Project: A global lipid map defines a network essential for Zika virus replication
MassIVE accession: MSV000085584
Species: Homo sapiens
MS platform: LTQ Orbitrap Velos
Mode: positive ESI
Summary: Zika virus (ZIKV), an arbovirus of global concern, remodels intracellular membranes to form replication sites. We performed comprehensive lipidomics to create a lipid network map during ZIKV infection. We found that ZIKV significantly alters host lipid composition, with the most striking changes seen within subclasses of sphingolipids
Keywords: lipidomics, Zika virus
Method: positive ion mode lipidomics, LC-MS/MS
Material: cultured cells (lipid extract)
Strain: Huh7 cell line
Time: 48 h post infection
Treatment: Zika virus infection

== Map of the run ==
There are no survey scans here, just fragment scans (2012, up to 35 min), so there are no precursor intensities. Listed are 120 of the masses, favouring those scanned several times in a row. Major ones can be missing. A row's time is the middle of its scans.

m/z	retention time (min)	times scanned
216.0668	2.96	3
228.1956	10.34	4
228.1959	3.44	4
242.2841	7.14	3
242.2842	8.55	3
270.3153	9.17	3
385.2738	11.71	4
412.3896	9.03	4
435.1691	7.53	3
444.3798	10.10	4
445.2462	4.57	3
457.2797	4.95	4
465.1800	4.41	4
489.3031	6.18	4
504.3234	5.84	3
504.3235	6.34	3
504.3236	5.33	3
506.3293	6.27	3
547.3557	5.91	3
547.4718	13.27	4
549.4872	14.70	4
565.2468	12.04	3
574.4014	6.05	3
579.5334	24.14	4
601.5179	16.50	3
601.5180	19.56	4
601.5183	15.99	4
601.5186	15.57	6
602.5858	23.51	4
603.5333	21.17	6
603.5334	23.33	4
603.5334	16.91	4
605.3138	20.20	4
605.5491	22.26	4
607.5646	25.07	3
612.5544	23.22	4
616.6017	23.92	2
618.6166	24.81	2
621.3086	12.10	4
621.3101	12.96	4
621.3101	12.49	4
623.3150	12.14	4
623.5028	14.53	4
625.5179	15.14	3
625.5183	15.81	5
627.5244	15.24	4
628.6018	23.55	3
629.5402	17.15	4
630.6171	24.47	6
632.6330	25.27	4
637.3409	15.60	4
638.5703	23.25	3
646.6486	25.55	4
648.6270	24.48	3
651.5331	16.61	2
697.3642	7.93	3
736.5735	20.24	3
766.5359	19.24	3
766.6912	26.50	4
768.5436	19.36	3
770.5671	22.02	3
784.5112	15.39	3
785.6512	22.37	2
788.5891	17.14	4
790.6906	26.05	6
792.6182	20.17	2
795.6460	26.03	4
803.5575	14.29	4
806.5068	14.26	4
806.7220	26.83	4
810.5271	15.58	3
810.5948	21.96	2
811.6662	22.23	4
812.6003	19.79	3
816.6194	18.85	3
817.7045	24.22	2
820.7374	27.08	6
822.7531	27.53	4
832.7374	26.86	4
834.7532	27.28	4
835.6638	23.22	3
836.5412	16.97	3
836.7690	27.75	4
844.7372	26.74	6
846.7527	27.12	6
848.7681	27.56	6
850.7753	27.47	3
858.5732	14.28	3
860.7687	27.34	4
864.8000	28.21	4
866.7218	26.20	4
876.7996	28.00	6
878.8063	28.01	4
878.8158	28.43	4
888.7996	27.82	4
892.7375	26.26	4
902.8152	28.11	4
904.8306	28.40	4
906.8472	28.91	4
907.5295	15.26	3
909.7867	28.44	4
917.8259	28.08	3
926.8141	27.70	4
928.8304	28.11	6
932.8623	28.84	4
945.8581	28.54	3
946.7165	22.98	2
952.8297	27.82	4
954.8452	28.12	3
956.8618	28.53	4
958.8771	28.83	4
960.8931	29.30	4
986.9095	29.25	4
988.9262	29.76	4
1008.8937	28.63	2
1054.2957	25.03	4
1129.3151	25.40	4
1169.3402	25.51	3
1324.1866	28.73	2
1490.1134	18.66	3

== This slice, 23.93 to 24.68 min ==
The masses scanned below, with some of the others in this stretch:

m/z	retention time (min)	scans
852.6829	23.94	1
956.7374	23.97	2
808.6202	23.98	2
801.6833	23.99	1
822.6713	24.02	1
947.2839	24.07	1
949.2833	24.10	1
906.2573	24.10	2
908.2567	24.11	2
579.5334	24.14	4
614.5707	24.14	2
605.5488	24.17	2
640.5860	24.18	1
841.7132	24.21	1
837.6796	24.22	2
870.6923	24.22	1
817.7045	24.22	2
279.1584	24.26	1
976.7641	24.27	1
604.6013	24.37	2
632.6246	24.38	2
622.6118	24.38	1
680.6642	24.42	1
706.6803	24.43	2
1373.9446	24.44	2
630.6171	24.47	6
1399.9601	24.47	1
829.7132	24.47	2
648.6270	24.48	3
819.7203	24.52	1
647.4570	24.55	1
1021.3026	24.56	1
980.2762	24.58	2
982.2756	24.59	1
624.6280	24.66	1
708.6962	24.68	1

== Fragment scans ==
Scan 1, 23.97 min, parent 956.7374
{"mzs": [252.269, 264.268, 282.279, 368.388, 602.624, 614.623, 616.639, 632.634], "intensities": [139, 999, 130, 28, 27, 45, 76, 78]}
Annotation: A weak lead: Hex2Cer 42:1;O2, C54H103NO13, [M+H-H2O]+.
Annotated peaks: 252.269: C17H34N+; 264.268: C18H34N+; 282.279: C18H36NO+; 614.623: C42H80NO+; 616.639: C42H82NO+; 632.634: C42H82NO2+

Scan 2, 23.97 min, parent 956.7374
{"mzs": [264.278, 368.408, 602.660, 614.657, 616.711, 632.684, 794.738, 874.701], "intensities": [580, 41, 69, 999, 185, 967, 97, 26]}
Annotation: A weak lead: Hex2Cer 42:1;O2, C54H103NO13, [M+H-H2O]+. A better scan would help confirm this.
Annotated peaks: 602.660: C42H84N+; 614.657: C43H84N+

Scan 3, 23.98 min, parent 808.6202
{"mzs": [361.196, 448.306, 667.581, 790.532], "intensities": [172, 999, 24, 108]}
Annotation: Ion formula probably C47H87NO7P+.

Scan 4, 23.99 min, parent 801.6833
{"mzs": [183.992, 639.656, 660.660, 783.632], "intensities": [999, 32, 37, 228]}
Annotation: Ion formula probably C46H94N2O6P+. A better scan would help confirm this.
Annotated peaks: 183.992: C7H5O4P+•

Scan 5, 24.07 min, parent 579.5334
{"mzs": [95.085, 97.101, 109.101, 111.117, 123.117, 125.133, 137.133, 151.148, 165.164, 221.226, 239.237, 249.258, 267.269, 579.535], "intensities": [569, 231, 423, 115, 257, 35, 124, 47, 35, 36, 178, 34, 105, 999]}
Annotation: Ion formula probably C37H71O4+.
Annotated peaks: 95.085: C7H11+; 97.101: C7H13+; 109.101: C8H13+; 111.117: C8H15+; 123.117: C9H15+; 125.133: C9H17+; 137.133: C10H17+; 151.148: C11H19+; 165.164: C12H21+; 221.226: C16H29+; 239.237: C16H31O+; 249.258: C18H33+; 267.269: C18H35O+; 579.535: C37H71O4+ (precursor)

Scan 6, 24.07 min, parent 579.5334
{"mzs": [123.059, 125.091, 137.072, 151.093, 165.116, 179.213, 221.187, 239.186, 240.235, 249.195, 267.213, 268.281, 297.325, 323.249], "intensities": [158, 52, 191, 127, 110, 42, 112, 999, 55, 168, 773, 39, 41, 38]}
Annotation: Ion formula C37H71O4+; adduct and structure open. A better scan would help confirm this.

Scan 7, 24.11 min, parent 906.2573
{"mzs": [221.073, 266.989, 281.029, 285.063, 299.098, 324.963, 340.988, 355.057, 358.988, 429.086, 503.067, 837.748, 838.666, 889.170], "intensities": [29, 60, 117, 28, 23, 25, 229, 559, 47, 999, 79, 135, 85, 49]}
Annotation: Reads as siloxane background ion. A better scan would help confirm this.

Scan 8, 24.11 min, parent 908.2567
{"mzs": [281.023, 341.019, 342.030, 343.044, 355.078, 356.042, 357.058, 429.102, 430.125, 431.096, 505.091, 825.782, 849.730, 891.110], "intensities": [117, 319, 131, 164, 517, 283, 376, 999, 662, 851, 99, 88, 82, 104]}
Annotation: Reads as siloxane background ion. A better scan would help confirm this.

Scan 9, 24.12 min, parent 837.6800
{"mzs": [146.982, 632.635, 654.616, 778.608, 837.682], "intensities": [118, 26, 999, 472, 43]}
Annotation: Probably SM 42:1;O2, C47H95N2O6P, as [M+Na]+.
Annotated peaks: 146.982: C2H5NaO4P+; 778.608: C44H86NNaO6P+ (loss of C3H9N); 837.682: C47H95N2NaO6P+ (precursor)

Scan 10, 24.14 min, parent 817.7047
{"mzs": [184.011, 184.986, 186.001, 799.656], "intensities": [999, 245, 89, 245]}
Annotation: Ion formula probably C47H96N2O6P+. What was isolated is the M+2 isotope of that ion.

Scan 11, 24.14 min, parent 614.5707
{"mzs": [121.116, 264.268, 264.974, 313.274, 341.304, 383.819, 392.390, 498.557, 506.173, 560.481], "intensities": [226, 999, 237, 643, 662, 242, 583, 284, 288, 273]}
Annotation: Ion formula probably C37H76NO5+.
Annotated peaks: 264.268: C18H34N+; 313.274: C19H37O3+; 341.304: C21H41O3+

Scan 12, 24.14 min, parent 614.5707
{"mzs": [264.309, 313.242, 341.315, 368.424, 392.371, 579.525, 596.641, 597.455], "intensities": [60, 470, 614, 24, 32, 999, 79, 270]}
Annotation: Ion formula probably C37H76NO5+. A better scan would help confirm this.

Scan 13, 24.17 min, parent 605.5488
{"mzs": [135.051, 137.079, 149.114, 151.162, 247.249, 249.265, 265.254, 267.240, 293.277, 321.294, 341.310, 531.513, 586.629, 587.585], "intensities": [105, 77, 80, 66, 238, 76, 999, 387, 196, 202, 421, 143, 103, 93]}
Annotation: Ion formula probably C39H73O4+.

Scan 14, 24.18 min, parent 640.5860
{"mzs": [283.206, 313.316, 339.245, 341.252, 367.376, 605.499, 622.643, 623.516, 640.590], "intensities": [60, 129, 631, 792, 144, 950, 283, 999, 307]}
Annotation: Ion formula probably C39H78NO5+. Some main peaks are unassigned, so the spectrum may be mixed.

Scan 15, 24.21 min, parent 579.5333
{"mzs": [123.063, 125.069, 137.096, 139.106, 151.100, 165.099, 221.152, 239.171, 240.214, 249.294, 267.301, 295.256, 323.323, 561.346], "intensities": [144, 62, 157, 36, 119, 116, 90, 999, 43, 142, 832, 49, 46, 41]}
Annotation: Ion formula C37H71O4+; adduct and structure open. A better scan would help confirm this.

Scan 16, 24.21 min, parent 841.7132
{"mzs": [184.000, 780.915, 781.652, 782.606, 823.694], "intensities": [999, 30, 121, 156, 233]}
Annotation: Probably SM 44:2;O2, C49H97N2O6P, as [M+H]+. A better scan would help confirm this.
Annotated peaks: 184.000: C3H7NO6P+

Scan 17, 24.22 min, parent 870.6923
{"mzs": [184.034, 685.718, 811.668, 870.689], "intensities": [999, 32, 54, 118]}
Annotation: Ion formula probably C50H97NO8P+. A better scan would help confirm this.

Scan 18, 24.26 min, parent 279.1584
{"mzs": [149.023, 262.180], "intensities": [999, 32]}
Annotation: Ion C16H23O4+, likely [M+H]+ of C16H22O4; structure open. Class: Benzene and substituted derivatives.
Annotated peaks: 149.023: C8H5O3+
Possible structures for C16H22O4 [M+H]+ (probability): Diisobutyl phthalate, CC(C)COC(=O)c1ccccc1C(=O)OCC(C)C: 0.29; Dibutyl phthalate, CCCCOC(=O)c1ccccc1C(=O)OCCCC: 0.07; Octyl hydrogen phthalate, CCCCCCCCOC(=O)c1ccccc1C(=O)O: 0.06; other: 0.58

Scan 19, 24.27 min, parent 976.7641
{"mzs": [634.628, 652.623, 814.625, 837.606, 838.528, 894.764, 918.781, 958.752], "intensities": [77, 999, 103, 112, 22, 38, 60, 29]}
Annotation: Probably Hex2Cer 42:0;O2, C54H105NO13, as [M+H]+. A better scan would help confirm this.
Annotated peaks: 652.623: C41H82NO4+; 814.625: C42H88NO13+

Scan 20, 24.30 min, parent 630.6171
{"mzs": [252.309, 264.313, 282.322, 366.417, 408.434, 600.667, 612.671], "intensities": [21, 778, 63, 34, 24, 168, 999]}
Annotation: Ion formula C42H80NO2+; adduct and structure open. A better scan would help confirm this. Some main peaks are unassigned, so the spectrum may be mixed.

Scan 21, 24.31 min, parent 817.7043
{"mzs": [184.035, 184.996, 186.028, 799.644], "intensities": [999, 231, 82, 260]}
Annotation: Ion formula probably C47H96N2O6P+. What was isolated is the M+2 isotope of that ion.

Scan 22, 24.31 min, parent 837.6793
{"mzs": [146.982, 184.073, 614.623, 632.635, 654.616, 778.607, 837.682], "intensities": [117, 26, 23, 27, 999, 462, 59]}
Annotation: Probably SM 42:1;O2, C47H95N2O6P, as [M+Na]+.
Annotated peaks: 146.982: C2H5NaO4P+; 778.607: C44H86NNaO6P+ (loss of C3H9N); 837.682: C47H95N2NaO6P+ (precursor)

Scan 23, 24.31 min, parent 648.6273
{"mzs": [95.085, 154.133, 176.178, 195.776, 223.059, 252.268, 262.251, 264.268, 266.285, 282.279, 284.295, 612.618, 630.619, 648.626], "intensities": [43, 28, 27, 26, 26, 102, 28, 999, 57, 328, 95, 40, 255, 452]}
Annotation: Lipid: Cer 18:1;O2/24:1 (C42H81NO3, [M+H]+).
Annotated peaks: 95.085: C7H11+; 252.268: C17H34N+; 264.268: C18H34N+; 282.279: C18H36NO+; 284.295: C18H38NO+; 630.619: C42H80NO2+ (loss of H2O); 648.626: C42H82NO3+ (precursor)

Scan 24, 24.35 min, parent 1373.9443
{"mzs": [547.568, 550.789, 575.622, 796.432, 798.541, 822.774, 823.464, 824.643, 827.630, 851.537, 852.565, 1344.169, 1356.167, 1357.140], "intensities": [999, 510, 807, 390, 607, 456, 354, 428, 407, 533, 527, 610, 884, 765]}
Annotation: Ion formula probably C75H139O17P2+. Another ion of the same compound would help confirm this. Some main peaks are unassigned, so the spectrum may be mixed.

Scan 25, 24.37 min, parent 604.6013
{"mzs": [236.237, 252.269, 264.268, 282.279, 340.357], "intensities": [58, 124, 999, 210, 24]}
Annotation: Ion formula C40H78NO2+; adduct and structure open. Class: Sphingolipids.
Annotated peaks: 236.237: C16H30N+; 252.269: C17H34N+; 264.268: C18H34N+; 282.279: C18H36NO+

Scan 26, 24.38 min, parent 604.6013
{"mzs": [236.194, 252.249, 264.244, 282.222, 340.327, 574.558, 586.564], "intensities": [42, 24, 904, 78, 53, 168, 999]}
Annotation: Ion formula C40H78NO2+; adduct and structure open. Class: Sphingolipids. A better scan would help confirm this.
Annotated peaks: 574.558: C38H72NO2+ (loss of C2H6)

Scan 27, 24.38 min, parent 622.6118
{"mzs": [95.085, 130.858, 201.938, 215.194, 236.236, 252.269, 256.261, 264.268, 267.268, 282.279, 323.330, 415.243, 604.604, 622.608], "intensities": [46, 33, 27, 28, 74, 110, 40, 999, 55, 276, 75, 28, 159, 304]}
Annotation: Fragments are those of a ceramide. Mass fits Cer 18:1;O2/22:0, C40H79NO3, as [M+H]+. Double-bond positions are not determined.
Annotated peaks: 95.085: C7H11+; 252.269: C17H34N+; 264.268: C18H34N+; 267.268: C18H35O+; 282.279: C18H36NO+; 323.330: C22H43O+; 604.604: C40H78NO2+ (loss of H2O); 622.608: C40H80NO3+ (precursor)

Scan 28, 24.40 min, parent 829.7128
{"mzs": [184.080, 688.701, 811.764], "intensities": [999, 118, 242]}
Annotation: Ion formula probably C48H98N2O6P+. Some main peaks are unassigned, so the spectrum may be mixed.

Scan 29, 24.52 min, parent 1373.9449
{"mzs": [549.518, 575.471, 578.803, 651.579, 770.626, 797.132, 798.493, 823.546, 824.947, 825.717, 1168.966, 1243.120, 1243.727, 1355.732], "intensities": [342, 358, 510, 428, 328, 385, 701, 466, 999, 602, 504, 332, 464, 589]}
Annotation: Ion formula probably C75H139O17P2+. Another ion of the same compound would help confirm this. Some main peaks are unassigned, so the spectrum may be mixed.

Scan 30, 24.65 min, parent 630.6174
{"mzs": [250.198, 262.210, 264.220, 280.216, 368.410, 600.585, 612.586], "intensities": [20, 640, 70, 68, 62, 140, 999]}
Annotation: This mass peaks at the same time as that of scan 23, and the two masses fit one molecule, C42H81NO3, as [M+H]+ there and [M+H-H2O]+ here. A weak lead: Cer 42:2;O2, C42H81NO3, [M+H-H2O]+. A better scan would help confirm this.
Annotated peaks: 600.585: C41H76O2+•; 612.586: C42H76O2+•

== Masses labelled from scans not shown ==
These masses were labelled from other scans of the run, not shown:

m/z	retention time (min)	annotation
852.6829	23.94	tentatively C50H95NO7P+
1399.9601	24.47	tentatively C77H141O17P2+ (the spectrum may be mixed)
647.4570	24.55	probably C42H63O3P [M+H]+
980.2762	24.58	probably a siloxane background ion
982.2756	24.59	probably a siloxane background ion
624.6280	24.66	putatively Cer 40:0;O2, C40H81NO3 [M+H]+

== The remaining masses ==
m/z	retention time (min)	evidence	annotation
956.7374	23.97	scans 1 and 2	tentatively Hex2Cer 42:1;O2, C54H103NO13 [M+H-H2O]+
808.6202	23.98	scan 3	tentatively C47H87NO7P+
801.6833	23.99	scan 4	tentatively C46H94N2O6P+
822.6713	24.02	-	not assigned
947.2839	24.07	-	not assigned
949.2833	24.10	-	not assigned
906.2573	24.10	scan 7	probably a siloxane background ion
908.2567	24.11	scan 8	probably a siloxane background ion
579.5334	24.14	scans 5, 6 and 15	tentatively C37H71O4+
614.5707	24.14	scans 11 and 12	tentatively C37H76NO5+
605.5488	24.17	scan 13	tentatively C39H73O4+
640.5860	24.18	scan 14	tentatively C39H78NO5+ (the spectrum may be mixed)
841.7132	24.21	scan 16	likely SM 44:2;O2, C49H97N2O6P [M+H]+
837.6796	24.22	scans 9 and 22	likely SM 42:1;O2, C47H95N2O6P [M+Na]+
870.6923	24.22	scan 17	tentatively C50H97NO8P+
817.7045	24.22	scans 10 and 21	perhaps an isotope peak of C47H96N2O6P+
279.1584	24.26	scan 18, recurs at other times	probably C16H22O4 [M+H]+ (perhaps background, or a peak's tail)
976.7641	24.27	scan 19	likely Hex2Cer 42:0;O2, C54H105NO13 [M+H]+
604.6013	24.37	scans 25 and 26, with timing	probably [M+H-H2O]+ of the molecule that gives 622.6118 (Cer 18:1;O2/22:0)
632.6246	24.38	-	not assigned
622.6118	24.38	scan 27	Cer 18:1;O2/22:0, C40H79NO3 [M+H]+
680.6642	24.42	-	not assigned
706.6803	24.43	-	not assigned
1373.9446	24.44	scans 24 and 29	tentatively C75H139O17P2+ (the spectrum may be mixed)
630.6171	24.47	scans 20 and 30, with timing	probably [M+H-H2O]+ of the molecule that gives 648.6270 (Cer 18:1;O2/24:1)
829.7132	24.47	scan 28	tentatively C48H98N2O6P+ (the spectrum may be mixed)
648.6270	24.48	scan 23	Cer 18:1;O2/24:1, C42H81NO3 [M+H]+
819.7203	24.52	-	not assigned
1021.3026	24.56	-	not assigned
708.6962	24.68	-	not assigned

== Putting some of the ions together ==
- At 24.38 min, 2 masses probably come from one molecule, Cer 18:1;O2/22:0 (C40H79NO3): 622.6118 [M+H]+ and 604.6013 [M+H-H2O]+.
- At 24.48 min, 2 masses probably come from one molecule, Cer 18:1;O2/24:1 (C42H81NO3): 648.6270 [M+H]+ and 630.6171 [M+H-H2O]+.